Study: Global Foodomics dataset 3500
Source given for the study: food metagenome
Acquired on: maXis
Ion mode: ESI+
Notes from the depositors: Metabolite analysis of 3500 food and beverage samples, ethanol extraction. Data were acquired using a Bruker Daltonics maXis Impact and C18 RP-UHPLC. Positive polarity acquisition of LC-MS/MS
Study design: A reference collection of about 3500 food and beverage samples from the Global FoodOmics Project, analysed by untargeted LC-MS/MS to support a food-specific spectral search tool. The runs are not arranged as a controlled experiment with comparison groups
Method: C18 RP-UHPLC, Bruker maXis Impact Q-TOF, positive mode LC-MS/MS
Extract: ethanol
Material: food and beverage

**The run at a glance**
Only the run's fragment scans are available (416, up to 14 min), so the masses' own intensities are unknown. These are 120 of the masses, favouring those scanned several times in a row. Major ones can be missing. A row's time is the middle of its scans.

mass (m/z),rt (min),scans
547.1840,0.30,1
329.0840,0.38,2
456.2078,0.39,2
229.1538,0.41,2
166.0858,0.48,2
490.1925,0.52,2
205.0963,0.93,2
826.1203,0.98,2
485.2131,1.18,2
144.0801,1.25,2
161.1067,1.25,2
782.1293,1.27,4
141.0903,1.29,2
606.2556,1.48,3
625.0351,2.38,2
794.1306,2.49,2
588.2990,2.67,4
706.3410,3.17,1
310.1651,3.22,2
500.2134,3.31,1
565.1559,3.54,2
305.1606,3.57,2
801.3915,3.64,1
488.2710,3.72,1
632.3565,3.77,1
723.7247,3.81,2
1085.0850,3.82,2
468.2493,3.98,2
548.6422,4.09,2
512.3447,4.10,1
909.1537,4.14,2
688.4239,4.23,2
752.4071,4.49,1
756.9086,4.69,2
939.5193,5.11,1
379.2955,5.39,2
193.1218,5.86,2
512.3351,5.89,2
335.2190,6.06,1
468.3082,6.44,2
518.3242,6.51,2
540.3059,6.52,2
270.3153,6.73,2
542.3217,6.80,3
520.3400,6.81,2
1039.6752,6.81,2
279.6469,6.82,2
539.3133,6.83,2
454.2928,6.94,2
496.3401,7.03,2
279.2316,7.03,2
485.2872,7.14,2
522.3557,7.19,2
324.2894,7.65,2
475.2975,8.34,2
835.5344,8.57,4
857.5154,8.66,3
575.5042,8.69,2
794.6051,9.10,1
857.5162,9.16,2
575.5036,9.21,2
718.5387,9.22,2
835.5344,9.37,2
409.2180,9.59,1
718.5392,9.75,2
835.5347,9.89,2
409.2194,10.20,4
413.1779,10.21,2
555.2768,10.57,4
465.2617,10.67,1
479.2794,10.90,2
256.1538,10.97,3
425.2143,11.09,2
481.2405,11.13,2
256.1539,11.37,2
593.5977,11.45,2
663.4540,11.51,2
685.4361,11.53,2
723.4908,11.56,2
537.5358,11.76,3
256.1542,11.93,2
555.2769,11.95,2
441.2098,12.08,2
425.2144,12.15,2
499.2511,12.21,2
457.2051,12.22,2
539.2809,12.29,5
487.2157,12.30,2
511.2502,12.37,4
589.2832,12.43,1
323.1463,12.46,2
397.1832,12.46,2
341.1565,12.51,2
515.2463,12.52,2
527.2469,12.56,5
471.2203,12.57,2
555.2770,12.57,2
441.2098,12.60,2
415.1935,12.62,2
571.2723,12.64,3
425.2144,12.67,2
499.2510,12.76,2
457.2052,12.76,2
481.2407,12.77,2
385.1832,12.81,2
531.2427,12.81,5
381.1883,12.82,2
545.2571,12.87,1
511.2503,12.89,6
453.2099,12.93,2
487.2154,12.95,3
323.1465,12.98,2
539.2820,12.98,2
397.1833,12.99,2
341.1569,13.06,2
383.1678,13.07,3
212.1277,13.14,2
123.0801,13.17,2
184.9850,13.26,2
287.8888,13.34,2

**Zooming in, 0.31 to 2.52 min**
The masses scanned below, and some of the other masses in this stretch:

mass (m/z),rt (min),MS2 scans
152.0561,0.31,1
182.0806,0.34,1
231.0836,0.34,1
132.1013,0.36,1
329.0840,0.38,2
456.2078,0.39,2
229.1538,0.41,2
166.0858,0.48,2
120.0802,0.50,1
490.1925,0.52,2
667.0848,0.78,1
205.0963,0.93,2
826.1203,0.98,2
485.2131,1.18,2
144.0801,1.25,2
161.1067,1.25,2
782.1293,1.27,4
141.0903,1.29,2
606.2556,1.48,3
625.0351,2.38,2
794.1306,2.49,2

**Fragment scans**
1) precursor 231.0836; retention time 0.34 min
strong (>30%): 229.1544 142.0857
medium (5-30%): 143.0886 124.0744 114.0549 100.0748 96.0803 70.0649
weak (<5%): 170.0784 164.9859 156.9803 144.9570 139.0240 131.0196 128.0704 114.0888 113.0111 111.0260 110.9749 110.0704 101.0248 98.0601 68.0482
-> Low-mass fragments fit 114.0549 C5H8NO2+, 96.0803 C6H10N+, 70.0649 C4H8N+. Often a marker: 70.0649 (proline immonium); isomers are possible.

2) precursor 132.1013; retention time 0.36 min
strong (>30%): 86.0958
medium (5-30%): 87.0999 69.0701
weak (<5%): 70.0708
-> [M+H]+ of C6H13NO2; a weak lead is Leucine, CC(C)CC(N)C(=O)O or something close to it.
Assigned peaks:
69.0701 = C5H9+
86.0958 = C5H12N+

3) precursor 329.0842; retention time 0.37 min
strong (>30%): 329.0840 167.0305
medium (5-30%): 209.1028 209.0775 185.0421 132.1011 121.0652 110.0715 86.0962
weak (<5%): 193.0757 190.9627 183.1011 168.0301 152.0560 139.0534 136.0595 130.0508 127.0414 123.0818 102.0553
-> Losses from the precursor: C6H10O5 to 167.0305. Low-mass fragments fit 121.0652 C8H9O+, 86.0962 C5H12N+.

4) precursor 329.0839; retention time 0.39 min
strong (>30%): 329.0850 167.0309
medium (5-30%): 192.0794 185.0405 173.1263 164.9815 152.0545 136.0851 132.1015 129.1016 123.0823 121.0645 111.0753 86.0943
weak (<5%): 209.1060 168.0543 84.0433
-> Ion formula probably C12H18NaO9+. This ion alone may not settle the call.
Assigned peaks:
121.0645 = C8H9O+
167.0309 = C6H8NaO4+
185.0405 = C6H10NaO5+
329.0850 = C12H18NaO9+ precursor

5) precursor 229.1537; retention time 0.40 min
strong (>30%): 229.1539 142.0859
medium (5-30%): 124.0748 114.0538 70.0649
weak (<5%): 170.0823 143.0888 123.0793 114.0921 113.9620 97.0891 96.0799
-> Tentatively Tmap, CC(C(=O)N1CCCC1C(=O)[O-])[N+](C)(C)C (C11H21N2O3, [M]+).
Assigned peaks:
70.0649 = C4H8N+
96.0799 = C6H10N+
114.0538 = C5H8NO2+
124.0748 = C7H10NO+
142.0859 = C7H12NO2+
229.1539 = C11H21N2O3+ precursor
Structure candidates, most likely first:
Tmap, CC(C(=O)N1CCCC1C(=O)[O-])[N+](C)(C)C as [M]+: 0.68
C[N+](C)(C)CCC(=O)N1CCCC1C(=O)O as [M]+ (in silico): 0.03
none of these: 0.29

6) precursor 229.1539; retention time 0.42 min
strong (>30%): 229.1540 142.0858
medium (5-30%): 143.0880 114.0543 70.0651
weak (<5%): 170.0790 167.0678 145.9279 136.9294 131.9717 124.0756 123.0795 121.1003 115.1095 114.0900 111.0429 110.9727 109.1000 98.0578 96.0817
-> Tentatively Tmap, CC(C(=O)N1CCCC1C(=O)[O-])[N+](C)(C)C (C11H21N2O3, [M]+).
Assigned peaks:
70.0651 = C4H8N+
114.0543 = C5H8NO2+
114.0900 = C6H12NO+
124.0756 = C7H10NO+
142.0858 = C7H12NO2+
229.1540 = C11H21N2O3+ precursor
Structure candidates, most likely first:
Tmap, CC(C(=O)N1CCCC1C(=O)[O-])[N+](C)(C)C as [M]+: 0.67
C[N+](C)(C)CCC(=O)N1CCCC1C(=O)O as [M]+ (in silico): 0.03
none of these: 0.30

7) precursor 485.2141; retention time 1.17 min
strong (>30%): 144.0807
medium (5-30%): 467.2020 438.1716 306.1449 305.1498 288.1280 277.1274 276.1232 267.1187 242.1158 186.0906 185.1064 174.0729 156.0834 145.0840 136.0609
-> Losses from the precursor: C6H12O6 to 305.1498. Low-mass fragments fit 144.0807 C10H10N+.

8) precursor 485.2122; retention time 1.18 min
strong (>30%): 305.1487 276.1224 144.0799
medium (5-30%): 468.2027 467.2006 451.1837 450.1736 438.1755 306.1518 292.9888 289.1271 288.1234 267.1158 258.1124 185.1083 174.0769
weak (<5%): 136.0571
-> Formula candidates: C22H33N2O10+ 0.58. If right, neutral C22H32N2O10, [M+H]+. Assuming C22H33N2O10+: fragment formulas: 467.2006 C22H31N2O9+, 450.1736 C22H28NO9+, 438.1755 C21H28NO9+, 305.1487 C16H21N2O4+, 288.1234 C16H18NO4+, 276.1224 C15H18NO4+, 267.1158 C9H19N2O7+, 258.1124 C15H16NO3+, 144.0799 C10H10N+. Losses from the precursor: H2O to 467.2006, H2O + NH3 to 450.1736, C6H12O6 to 305.1487.

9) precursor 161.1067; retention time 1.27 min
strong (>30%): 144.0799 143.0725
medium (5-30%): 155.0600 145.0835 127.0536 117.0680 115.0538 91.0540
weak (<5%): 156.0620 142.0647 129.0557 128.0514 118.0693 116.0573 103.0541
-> Likely Tryptamine, NCCc1c[nH]c2ccccc12 (C10H12N2, [M+H]+).
Assigned peaks:
91.0540 = C7H7+
115.0538 = C9H7+
143.0725 = C10H9N+•
144.0799 = C10H10N+
Structure candidates for C10H12N2 [M+H]+, most likely first:
Tryptamine, NCCc1c[nH]c2ccccc12: 0.83
none of these: 0.17

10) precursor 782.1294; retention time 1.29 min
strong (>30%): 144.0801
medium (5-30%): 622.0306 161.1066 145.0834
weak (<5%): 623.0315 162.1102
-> Low-mass fragments fit 161.1066 C10H13N2+, 144.0801 C10H10N+.

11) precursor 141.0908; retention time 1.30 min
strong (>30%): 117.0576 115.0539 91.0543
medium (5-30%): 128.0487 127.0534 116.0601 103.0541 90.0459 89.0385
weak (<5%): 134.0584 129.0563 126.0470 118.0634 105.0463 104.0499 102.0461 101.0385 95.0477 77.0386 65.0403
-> Ion formula probably C8H13O2+. This ion alone may not settle the call. Much of the strong signal is not assigned to this ion.

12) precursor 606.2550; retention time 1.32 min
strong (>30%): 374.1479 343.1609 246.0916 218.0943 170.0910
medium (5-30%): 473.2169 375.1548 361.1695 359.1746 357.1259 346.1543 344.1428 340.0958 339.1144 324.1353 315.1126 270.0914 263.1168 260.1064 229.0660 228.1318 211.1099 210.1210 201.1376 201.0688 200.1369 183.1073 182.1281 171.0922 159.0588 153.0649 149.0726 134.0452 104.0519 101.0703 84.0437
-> Low-mass fragments fit 101.0703 C4H9N2O+, 84.0437 C4H6NO+.

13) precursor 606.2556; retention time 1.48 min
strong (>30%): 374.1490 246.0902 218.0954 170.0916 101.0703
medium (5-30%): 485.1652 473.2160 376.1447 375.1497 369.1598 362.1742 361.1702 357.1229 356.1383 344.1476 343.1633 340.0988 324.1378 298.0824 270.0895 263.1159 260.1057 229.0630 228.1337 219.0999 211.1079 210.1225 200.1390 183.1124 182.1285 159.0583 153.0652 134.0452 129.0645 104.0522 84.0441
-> Low-mass fragments fit 101.0703 C4H9N2O+, 84.0441 C4H6NO+.

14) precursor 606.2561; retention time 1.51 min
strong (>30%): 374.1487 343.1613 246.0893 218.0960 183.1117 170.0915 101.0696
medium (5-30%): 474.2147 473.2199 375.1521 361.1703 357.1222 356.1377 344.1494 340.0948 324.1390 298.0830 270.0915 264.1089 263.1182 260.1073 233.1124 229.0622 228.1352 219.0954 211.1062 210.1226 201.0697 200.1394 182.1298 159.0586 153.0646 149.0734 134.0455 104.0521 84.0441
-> Low-mass fragments fit 101.0696 C4H9N2O+, 84.0441 C4H6NO+.

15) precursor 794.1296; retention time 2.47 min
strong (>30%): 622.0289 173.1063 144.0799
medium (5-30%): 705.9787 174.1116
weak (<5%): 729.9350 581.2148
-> Low-mass fragments fit 173.1063 C11H13N2+, 144.0799 C10H10N+.

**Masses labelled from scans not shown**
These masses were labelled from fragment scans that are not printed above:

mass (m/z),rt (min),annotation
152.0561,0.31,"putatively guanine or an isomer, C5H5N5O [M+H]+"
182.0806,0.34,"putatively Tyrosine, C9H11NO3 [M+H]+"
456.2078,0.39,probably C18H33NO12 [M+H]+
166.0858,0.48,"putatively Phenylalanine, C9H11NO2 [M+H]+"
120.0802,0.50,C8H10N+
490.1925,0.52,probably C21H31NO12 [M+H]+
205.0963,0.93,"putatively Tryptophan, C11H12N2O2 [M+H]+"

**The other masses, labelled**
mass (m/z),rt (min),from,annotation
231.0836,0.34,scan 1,not assigned
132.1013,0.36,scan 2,"tentatively Leucine or an isomer, C6H13NO2 [M+H]+"
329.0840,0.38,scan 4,tentatively C12H18NaO9+
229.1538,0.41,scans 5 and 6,"tentatively Tmap, C11H21N2O3 [M]+"
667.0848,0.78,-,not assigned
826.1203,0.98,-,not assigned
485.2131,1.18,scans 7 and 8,not assigned
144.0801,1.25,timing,probably [M+H-NH3]+ of the molecule that gives 161.1067 (likely Tryptamine)
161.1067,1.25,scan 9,"likely Tryptamine, C10H12N2 [M+H]+"
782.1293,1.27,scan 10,not assigned
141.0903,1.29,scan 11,tentatively C8H13O2+ (the spectrum may be mixed)
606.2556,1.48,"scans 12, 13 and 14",not assigned
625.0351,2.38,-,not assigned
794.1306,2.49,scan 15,not assigned

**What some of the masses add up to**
- At 1.25 min, 2 masses probably come from one molecule, likely Tryptamine (C10H12N2): 161.1067 [M+H]+ and 144.0801 [M+H-NH3]+.